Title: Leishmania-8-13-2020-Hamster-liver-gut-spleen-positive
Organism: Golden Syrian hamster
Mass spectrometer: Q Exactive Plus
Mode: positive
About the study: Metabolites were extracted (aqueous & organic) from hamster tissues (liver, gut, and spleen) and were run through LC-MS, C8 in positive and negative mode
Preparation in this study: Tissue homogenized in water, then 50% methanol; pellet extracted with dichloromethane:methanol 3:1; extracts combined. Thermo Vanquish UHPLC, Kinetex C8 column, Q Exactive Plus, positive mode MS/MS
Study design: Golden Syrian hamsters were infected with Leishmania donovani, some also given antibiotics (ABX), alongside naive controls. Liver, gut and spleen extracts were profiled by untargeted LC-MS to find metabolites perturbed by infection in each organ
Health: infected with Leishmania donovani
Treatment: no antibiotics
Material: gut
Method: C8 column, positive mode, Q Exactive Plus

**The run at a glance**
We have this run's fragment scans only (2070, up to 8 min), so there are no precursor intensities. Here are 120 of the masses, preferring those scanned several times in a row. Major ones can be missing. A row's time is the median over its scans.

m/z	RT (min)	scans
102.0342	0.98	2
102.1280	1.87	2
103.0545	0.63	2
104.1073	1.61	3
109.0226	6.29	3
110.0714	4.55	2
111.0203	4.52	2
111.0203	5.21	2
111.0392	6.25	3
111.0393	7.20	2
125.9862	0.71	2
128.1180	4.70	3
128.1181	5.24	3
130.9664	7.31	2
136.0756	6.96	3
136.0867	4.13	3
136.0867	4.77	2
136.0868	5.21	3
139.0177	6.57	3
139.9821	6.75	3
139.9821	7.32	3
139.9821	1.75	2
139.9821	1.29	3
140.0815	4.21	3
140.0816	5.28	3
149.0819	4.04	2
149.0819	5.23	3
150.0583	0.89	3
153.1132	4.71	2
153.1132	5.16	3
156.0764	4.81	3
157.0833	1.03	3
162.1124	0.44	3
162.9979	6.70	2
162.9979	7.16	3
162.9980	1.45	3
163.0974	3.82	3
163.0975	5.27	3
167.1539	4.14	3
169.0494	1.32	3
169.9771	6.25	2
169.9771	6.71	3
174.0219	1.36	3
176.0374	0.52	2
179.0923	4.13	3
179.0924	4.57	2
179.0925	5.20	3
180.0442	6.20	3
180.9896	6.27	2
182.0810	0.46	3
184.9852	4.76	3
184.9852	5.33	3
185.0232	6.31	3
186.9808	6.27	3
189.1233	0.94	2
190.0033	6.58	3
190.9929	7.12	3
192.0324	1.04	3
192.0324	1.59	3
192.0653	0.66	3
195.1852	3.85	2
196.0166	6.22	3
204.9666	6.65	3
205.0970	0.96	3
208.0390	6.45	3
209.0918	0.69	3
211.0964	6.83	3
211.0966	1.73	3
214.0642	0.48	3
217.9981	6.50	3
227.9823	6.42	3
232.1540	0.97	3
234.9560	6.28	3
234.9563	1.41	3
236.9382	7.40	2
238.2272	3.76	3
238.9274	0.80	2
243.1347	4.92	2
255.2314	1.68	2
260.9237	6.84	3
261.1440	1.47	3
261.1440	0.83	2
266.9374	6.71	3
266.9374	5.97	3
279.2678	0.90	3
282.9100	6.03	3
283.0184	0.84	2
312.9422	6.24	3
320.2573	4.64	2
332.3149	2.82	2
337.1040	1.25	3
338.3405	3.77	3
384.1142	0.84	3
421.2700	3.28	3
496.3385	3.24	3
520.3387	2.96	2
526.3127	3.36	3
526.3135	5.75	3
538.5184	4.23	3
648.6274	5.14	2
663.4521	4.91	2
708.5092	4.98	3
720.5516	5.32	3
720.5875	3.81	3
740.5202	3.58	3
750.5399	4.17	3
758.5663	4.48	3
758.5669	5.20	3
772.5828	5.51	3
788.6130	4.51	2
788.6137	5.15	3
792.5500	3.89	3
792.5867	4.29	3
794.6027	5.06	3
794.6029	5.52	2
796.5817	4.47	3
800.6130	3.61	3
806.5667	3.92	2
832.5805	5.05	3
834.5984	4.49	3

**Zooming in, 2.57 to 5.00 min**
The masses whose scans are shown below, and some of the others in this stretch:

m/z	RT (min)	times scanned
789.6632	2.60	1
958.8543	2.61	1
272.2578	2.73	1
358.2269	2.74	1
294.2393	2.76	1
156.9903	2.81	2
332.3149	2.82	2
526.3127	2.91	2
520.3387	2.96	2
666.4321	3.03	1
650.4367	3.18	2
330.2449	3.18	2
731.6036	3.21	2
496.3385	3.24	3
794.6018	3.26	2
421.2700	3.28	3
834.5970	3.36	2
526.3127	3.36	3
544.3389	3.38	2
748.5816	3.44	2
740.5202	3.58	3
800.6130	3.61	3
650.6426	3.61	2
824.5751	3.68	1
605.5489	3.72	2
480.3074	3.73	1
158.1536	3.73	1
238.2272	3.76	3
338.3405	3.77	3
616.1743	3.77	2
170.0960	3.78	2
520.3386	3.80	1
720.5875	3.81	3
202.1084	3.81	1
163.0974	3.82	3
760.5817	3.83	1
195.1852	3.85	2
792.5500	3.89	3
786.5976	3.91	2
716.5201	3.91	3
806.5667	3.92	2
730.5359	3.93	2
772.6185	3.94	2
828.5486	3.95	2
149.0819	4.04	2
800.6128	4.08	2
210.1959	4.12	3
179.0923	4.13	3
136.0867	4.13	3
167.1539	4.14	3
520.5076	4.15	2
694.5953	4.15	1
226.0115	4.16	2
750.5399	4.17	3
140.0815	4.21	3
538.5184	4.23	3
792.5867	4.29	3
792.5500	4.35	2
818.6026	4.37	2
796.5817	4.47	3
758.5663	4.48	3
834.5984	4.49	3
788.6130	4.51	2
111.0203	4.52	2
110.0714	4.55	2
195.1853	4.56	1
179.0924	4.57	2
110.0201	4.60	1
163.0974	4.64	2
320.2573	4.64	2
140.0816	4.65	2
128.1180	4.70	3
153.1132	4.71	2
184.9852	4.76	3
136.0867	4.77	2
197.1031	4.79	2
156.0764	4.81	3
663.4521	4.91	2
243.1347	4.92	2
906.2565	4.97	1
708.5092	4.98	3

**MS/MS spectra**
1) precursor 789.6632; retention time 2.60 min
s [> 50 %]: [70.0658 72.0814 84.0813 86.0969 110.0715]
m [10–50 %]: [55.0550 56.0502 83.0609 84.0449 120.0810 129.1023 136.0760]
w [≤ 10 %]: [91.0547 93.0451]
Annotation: Low-mass fragments fit 120.0810 C8H10N+, 93.0451 C5H5N2+, 91.0547 C7H7+, 86.0969 C5H12N+, 84.0813 C5H10N+, 84.0449 C4H6NO+, 83.0609 C4H7N2+, 72.0814 C4H10N+, 70.0658 C4H8N+, 56.0502 C3H6N+, 55.0550 C4H7+. Often a marker: 120.0810 (phenylalanine immonium), 86.0969 (leucine or isoleucine immonium), 84.0813 (lysine or pipecolate immonium); isomers are possible.

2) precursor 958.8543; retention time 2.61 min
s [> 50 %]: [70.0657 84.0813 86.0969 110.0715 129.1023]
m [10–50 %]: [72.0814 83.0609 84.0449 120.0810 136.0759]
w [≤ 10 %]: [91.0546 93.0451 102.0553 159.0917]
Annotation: Low-mass fragments fit 159.0917 C10H11N2+, 120.0810 C8H10N+, 102.0553 C4H8NO2+, 93.0451 C5H5N2+, 91.0546 C7H7+, 86.0969 C5H12N+, 84.0813 C5H10N+, 84.0449 C4H6NO+, 83.0609 C4H7N2+, 72.0814 C4H10N+, 70.0657 C4H8N+. Often a marker: 120.0810 (phenylalanine immonium), 86.0969 (leucine or isoleucine immonium), 84.0813 (lysine or pipecolate immonium); isomers are possible.

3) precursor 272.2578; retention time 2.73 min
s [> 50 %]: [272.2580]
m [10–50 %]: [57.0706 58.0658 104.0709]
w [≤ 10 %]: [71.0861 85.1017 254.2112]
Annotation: [M+H]+ of C16H33NO2; probably 2-(Dodecyldimethylammonio)acetate, CCCCCCCCCCCC[N+](C)(C)CC(=O)[O-] or a near isomer. Likely class: Carboxylic acids and derivatives.
Fragment ions: 57.0706 C4H9+; 58.0658 C3H8N+; 71.0861 C5H11+; 85.1017 C6H13+; 104.0709 C4H10NO2+; 272.2580 precursor

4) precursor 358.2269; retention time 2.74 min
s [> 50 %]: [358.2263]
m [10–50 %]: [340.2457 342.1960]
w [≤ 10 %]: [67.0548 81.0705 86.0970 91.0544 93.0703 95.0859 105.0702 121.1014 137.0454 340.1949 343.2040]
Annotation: Ion formula probably C24H28N3+.
Fragment ions: 67.0548 C5H7+; 81.0705 C6H9+; 86.0970 C5H12N+; 91.0544 C7H7+; 93.0703 C7H9+; 95.0859 C7H11+; 105.0702 C8H9+; 121.1014 C9H13+; 340.1949 C24H24N2+•; 342.1960 C23H24N3+; 343.2040 C23H25N3+•; 358.2263 precursor

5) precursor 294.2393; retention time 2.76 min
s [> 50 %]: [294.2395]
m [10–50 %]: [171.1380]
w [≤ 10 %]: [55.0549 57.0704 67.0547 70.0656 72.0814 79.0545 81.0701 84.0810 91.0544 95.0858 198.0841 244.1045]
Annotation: Comes out with scan 3, and together they fit one molecule, C16H33NO2, as [M+H]+ there and [M+Na]+ here. [M+Na]+ of C16H33NO2; probably 2-(Dodecyldimethylammonio)acetate, CCCCCCCCCCCC[N+](C)(C)CC(=O)[O-] or a near isomer. Likely class: Carboxylic acids and derivatives. This ion alone may not settle the call.
Fragment ions: 55.0549 C4H7+; 57.0704 C4H9+; 67.0547 C5H7+; 70.0656 C4H8N+; 72.0814 C4H10N+; 79.0545 C6H7+; 81.0701 C6H9+; 84.0810 C5H10N+; 91.0544 C7H7+; 95.0858 C7H11+; 171.1380 C10H19O2+; 294.2395 precursor

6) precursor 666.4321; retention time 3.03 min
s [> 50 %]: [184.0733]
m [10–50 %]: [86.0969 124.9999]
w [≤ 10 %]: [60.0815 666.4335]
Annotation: A weak lead: PC 25:1;O2, C33H64NO10P, [M+H]+.
Fragment ions: 60.0815 C3H10N+; 86.0969 C5H12N+; 124.9999 C2H6O4P+; 184.0733 C5H15NO4P+; 666.4335 precursor

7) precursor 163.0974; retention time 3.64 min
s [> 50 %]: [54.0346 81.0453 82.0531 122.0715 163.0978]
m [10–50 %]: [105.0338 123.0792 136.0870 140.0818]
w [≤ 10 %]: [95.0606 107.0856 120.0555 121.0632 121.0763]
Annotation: Ion formula C8H11N4+; adduct and structure open.
Fragment ions: 54.0346 C3H4N+; 81.0453 C4H5N2+; 95.0606 C5H7N2+; 120.0555 C6H6N3+; 121.0763 C7H9N2+; 122.0715 C6H8N3+; 123.0792 C6H9N3+•; 136.0870 C7H10N3+; 163.0978 precursor

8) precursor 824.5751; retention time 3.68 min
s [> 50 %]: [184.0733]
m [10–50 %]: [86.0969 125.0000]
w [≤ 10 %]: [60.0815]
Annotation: Lipid PC 38:5;O (C46H82NO9P, [M+H]+); chains and positions are not fixed.
Fragment ions: 60.0815 C3H10N+; 86.0969 C5H12N+; 125.0000 C2H6O4P+; 184.0733 C5H15NO4P+

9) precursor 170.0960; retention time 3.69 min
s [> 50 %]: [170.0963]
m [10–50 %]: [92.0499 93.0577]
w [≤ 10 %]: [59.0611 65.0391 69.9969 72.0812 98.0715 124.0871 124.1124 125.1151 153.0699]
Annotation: Ion formula C12H12N+; adduct and structure open. Likely class: Benzene and substituted derivatives.
Fragment ions: 65.0391 C5H5+; 92.0499 C6H6N+; 93.0577 C6H7N+•; 153.0699 C12H9+; 170.0963 precursor

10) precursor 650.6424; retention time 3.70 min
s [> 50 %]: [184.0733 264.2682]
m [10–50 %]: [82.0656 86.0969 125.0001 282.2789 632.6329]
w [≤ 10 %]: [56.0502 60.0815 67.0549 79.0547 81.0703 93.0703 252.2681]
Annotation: The fragments point to ceramide: Cer 18:1;O2/24:0, C42H83NO3, [M+H]+. Double-bond positions are not determined.
Fragment ions: 56.0502 C3H6N+; 67.0549 C5H7+; 79.0547 C6H7+; 81.0703 C6H9+; 82.0656 C5H8N+; 93.0703 C7H9+; 252.2681 C17H34N+; 264.2682 C18H34N+; 282.2789 C18H36NO+; 632.6329 C42H82NO2+

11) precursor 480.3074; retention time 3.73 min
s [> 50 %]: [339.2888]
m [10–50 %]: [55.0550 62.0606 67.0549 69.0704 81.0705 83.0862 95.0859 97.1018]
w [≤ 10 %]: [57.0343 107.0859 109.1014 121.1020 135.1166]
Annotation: lysophosphatidylethanolamine; LPE 18:1; C23H46NO7P; [M+H]+. The chain is known only by its carbons and double bonds.
Fragment ions: 55.0550 C4H7+; 57.0343 C3H5O+; 62.0606 C2H8NO+; 67.0549 C5H7+; 69.0704 C5H9+; 81.0705 C6H9+; 83.0862 C6H11+; 95.0859 C7H11+; 97.1018 C7H13+; 107.0859 C8H11+; 109.1014 C8H13+; 121.1020 C9H13+; 135.1166 C10H15+; 339.2888 C21H39O3+

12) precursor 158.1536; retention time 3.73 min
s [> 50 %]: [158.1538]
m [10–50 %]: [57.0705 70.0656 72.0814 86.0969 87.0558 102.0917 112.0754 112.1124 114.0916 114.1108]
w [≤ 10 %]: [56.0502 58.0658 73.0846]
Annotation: Ion formula C9H20NO+; adduct and structure open.
Fragment ions: 56.0502 C3H6N+; 57.0705 C4H9+; 58.0658 C3H8N+; 70.0656 C4H8N+; 72.0814 C4H10N+; 86.0969 C5H12N+; 102.0917 C5H12NO+; 112.1124 C7H14N+; 114.0916 C6H12NO+; 158.1538 precursor

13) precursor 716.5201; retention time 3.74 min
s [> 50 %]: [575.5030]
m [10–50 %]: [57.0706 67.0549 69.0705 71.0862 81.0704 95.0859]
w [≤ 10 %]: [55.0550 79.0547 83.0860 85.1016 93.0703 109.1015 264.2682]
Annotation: Lipid: PE 34:2 (C39H74NO8P, [M+H]+).
Fragment ions: 55.0550 C4H7+; 57.0706 C4H9+; 67.0549 C5H7+; 69.0705 C5H9+; 71.0862 C5H11+; 79.0547 C6H7+; 81.0704 C6H9+; 83.0860 C6H11+; 85.1016 C6H13+; 93.0703 C7H9+; 95.0859 C7H11+; 109.1015 C8H13+; 264.2682 C18H34N+; 575.5030 C37H67O4+

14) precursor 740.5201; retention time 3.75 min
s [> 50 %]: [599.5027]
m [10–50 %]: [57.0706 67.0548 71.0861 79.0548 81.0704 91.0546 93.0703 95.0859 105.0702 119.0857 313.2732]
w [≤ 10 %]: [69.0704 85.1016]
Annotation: [M+H]+ of PE 36:4, C41H74NO8P (rule-based lipid annotation).
Fragment ions: 57.0706 C4H9+; 67.0548 C5H7+; 69.0704 C5H9+; 71.0861 C5H11+; 79.0548 C6H7+; 81.0704 C6H9+; 85.1016 C6H13+; 91.0546 C7H7+; 93.0703 C7H9+; 95.0859 C7H11+; 105.0702 C8H9+; 119.0857 C9H11+; 313.2732 C19H37O3+; 599.5027 C39H67O4+

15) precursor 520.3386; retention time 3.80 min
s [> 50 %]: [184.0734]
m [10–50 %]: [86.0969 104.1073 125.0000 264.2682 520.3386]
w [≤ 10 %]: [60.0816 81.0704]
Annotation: Level 3: LPC 18:2 | C26H50NO7P | [M+H]+.
Fragment ions: 60.0816 C3H10N+; 81.0704 C6H9+; 86.0969 C5H12N+; 104.1073 C5H14NO+; 125.0000 C2H6O4P+; 184.0734 C5H15NO4P+; 264.2682 C18H34N+; 520.3386 precursor

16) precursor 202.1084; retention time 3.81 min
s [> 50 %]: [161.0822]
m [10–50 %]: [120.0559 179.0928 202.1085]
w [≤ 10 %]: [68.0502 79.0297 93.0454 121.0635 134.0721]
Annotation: Ion formula C10H12N5+; adduct and structure open.
Fragment ions: 68.0502 C4H6N+; 79.0297 C4H3N2+; 93.0454 C5H5N2+; 120.0559 C6H6N3+; 134.0721 C7H8N3+; 161.0822 C8H9N4+; 202.1085 precursor

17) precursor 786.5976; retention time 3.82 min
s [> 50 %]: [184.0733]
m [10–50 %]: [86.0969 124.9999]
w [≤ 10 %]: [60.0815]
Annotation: Lipid: PC 36:2 (C44H84NO8P, [M+H]+). Only the total of carbons and double bonds is known.
Fragment ions: 60.0815 C3H10N+; 86.0969 C5H12N+; 124.9999 C2H6O4P+; 184.0733 C5H15NO4P+

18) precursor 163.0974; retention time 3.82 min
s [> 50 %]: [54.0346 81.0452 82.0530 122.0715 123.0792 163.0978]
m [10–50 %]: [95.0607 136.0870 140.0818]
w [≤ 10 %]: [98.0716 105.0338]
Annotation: Ion formula C8H11N4+; adduct and structure open.
Fragment ions: 54.0346 C3H4N+; 81.0452 C4H5N2+; 95.0607 C5H7N2+; 98.0716 C4H8N3+; 122.0715 C6H8N3+; 123.0792 C6H9N3+•; 136.0870 C7H10N3+; 163.0978 precursor

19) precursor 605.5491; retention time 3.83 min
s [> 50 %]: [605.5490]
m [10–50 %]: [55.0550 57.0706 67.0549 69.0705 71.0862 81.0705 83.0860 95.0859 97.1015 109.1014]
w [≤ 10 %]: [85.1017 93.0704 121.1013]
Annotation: Ion C39H73O4+, likely [M+H-H2O]+ of C39H74O5; structure open. Likely class: Glycerolipids.
Fragment ions: 55.0550 C4H7+; 57.0706 C4H9+; 67.0549 C5H7+; 69.0705 C5H9+; 71.0862 C5H11+; 81.0705 C6H9+; 83.0860 C6H11+; 85.1017 C6H13+; 93.0704 C7H9+; 95.0859 C7H11+; 97.1015 C7H13+; 109.1014 C8H13+; 121.1013 C9H13+; 605.5490 precursor

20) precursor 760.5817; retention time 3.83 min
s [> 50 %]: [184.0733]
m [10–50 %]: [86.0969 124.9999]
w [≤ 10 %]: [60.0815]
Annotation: PC 34:1, C42H82NO8P, [M+H]+; phosphatidylcholine by its class-specific fragments. Only the total of carbons and double bonds is known.
Fragment ions: 60.0815 C3H10N+; 86.0969 C5H12N+; 124.9999 C2H6O4P+; 184.0733 C5H15NO4P+

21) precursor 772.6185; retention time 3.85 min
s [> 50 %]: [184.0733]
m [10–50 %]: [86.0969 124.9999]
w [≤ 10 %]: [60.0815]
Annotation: Level 3: PC O-36:2 | C44H86NO7P | [M+H]+. Only the total of carbons and double bonds is known.
Fragment ions: 60.0815 C3H10N+; 86.0969 C5H12N+; 124.9999 C2H6O4P+; 184.0733 C5H15NO4P+

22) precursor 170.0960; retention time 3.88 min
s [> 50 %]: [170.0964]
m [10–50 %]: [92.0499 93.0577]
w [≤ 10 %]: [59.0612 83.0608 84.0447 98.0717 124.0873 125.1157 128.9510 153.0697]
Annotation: Ion formula C12H12N+; adduct and structure open. Likely class: Benzene and substituted derivatives.
Fragment ions: 92.0499 C6H6N+; 93.0577 C6H7N+•; 153.0697 C12H9+; 170.0964 precursor

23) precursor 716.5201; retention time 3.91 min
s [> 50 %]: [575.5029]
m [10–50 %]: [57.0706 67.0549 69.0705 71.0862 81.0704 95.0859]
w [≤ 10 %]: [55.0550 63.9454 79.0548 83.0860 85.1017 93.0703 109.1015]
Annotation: [M+H]+ of PE 34:2, C39H74NO8P (rule-based lipid annotation).
Fragment ions: 55.0550 C4H7+; 57.0706 C4H9+; 67.0549 C5H7+; 69.0705 C5H9+; 71.0862 C5H11+; 79.0548 C6H7+; 81.0704 C6H9+; 83.0860 C6H11+; 85.1017 C6H13+; 93.0703 C7H9+; 95.0859 C7H11+; 109.1015 C8H13+; 575.5029 C37H67O4+

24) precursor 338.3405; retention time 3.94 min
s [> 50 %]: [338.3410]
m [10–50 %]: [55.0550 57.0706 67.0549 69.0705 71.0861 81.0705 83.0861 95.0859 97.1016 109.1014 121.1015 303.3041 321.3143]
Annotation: C22H43NO, seen as [M+H]+: FA 22:1 amide.
Fragment ions: 55.0550 C4H7+; 57.0706 C4H9+; 67.0549 C5H7+; 69.0705 C5H9+; 71.0861 C5H11+; 81.0705 C6H9+; 83.0861 C6H11+; 95.0859 C7H11+; 97.1016 C7H13+; 109.1014 C8H13+; 121.1015 C9H13+; 303.3041 C22H39+; 321.3143 C22H41O+; 338.3410 precursor

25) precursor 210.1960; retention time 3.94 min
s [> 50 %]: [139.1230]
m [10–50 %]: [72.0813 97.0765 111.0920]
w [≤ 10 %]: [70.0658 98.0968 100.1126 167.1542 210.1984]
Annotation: Ion formula C12H24N3+; adduct and structure open.
Fragment ions: 70.0658 C4H8N+; 72.0813 C4H10N+; 97.0765 C5H9N2+; 98.0968 C6H12N+; 100.1126 C6H14N+; 111.0920 C6H11N2+; 139.1230 C8H15N2+; 167.1542 C10H19N2+; 210.1984 precursor

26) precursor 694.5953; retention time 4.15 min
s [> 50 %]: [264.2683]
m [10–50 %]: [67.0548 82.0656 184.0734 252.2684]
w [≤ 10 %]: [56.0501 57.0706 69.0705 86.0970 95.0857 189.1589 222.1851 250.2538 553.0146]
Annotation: Ion formula probably C42H80NO6+.
Fragment ions: 57.0706 C4H9+; 67.0548 C5H7+; 69.0705 C5H9+; 95.0857 C7H11+; 222.1851 C14H24NO+; 250.2538 C17H32N+; 252.2684 C17H34N+; 264.2683 C18H34N+

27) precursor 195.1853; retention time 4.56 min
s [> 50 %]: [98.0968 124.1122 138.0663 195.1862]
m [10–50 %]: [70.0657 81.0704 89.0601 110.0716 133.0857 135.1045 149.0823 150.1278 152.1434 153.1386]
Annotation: Ion formula C12H23N2+; adduct and structure open.
Fragment ions: 70.0657 C4H8N+; 81.0704 C6H9+; 98.0968 C6H12N+; 124.1122 C8H14N+; 135.1045 C9H13N+•; 150.1278 C10H16N+; 152.1434 C10H18N+; 153.1386 C9H17N2+; 195.1862 precursor

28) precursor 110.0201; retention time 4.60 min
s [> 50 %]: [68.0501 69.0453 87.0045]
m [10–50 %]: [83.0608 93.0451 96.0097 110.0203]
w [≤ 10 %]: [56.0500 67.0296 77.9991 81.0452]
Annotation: No annotation.

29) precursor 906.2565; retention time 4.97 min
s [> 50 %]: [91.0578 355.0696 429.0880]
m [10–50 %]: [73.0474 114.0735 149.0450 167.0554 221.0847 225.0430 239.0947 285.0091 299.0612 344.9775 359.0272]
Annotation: Reads as siloxane background ion.

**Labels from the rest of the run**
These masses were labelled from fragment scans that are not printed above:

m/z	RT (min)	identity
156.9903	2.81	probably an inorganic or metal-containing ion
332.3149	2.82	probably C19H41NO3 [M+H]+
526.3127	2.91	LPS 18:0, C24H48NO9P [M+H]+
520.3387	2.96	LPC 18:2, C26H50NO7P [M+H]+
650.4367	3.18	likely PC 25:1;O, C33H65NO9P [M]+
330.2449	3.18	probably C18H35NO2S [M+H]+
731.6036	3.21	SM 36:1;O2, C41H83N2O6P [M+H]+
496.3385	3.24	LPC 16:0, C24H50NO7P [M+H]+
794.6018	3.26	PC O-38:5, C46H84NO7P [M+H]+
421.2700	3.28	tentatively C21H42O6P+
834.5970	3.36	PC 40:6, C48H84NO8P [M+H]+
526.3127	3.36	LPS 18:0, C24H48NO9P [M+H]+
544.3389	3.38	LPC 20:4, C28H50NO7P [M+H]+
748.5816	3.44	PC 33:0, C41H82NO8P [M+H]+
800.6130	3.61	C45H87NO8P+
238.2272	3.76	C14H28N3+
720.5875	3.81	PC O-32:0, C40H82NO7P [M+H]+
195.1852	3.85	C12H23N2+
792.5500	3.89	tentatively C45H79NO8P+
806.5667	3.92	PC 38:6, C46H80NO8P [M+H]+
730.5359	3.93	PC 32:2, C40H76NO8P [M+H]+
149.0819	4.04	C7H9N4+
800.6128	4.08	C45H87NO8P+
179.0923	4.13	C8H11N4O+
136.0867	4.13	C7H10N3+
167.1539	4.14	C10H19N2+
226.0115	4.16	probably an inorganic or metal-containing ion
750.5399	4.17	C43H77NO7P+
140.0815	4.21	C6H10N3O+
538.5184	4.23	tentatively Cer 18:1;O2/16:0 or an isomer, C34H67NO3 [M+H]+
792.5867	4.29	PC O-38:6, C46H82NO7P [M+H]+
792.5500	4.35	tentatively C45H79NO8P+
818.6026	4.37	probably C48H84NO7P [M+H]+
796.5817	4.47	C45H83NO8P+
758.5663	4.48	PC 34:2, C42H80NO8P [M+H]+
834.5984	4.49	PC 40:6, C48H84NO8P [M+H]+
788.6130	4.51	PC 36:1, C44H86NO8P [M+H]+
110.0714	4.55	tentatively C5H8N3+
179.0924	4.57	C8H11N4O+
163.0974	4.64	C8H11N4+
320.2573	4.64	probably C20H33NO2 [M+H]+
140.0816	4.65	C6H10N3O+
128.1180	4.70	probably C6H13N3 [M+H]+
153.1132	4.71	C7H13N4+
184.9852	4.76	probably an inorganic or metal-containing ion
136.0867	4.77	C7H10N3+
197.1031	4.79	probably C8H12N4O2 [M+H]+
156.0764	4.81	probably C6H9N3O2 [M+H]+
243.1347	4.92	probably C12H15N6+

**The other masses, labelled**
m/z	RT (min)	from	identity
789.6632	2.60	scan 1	unassigned
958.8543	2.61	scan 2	unassigned
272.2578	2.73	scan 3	likely 2-(Dodecyldimethylammonio)acetate or an isomer, C16H33NO2 [M+H]+, usually a lab contaminant
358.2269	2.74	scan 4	tentatively C24H28N3+
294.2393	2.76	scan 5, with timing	probably [M+Na]+ of the molecule that gives 272.2578 (likely 2-(Dodecyldimethylammonio)acetate or an isomer), usually a lab contaminant
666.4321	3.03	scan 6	tentatively PC 25:1;O2, C33H64NO10P [M+H]+
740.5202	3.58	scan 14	PE 36:4, C41H74NO8P [M+H]+
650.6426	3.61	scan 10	Cer 18:1;O2/24:0, C42H83NO3 [M+H]+
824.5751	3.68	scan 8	PC 38:5;O, C46H82NO9P [M+H]+
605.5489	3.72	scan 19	probably C39H74O5 [M+H-H2O]+
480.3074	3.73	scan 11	LPE 18:1, C23H46NO7P [M+H]+
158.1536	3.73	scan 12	C9H20NO+
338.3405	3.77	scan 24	putatively FA 22:1 amide, C22H43NO [M+H]+, usually a lab contaminant
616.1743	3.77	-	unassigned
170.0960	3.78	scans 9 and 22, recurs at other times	C12H12N+ (perhaps background, or a peak's tail)
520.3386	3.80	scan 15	LPC 18:2, C26H50NO7P [M+H]+
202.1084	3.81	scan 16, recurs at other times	C10H12N5+ (perhaps background, or a peak's tail)
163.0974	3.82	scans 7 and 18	C8H11N4+
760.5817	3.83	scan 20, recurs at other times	PC 34:1, C42H82NO8P [M+H]+ (perhaps background, or a peak's tail)
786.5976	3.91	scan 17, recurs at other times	PC 36:2, C44H84NO8P [M+H]+ (perhaps background, or a peak's tail)
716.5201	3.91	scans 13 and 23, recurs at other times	PE 34:2, C39H74NO8P [M+H]+ (perhaps background, or a peak's tail)
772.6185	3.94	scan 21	PC O-36:2, C44H86NO7P [M+H]+
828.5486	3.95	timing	probably [M+Na]+ of the molecule that gives 806.5667 (PC 38:6)
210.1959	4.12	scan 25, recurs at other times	C12H24N3+ (perhaps background, or a peak's tail)
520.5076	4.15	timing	probably [M+H-H2O]+ of the molecule that gives 538.5184 (tentatively Cer 18:1;O2/16:0 or an isomer)
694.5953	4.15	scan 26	tentatively C42H80NO6+
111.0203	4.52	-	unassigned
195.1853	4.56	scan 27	C12H23N2+
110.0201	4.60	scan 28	unassigned
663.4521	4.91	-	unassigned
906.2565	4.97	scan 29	probably a siloxane background ion
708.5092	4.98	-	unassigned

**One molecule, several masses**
- At 2.73 min, 2 masses probably come from one molecule, likely 2-(Dodecyldimethylammonio)acetate or an isomer (C16H33NO2), usually a lab contaminant: 272.2578 [M+H]+ and 294.2393 [M+Na]+.
- At 3.92 min, 2 masses probably come from one molecule, PC 38:6 (C46H80NO8P): 806.5667 [M+H]+ and 828.5486 [M+Na]+.
- At 4.23 min, 2 masses probably come from one molecule, tentatively Cer 18:1;O2/16:0 or an isomer (C34H67NO3): 538.5184 [M+H]+ and 520.5076 [M+H-H2O]+.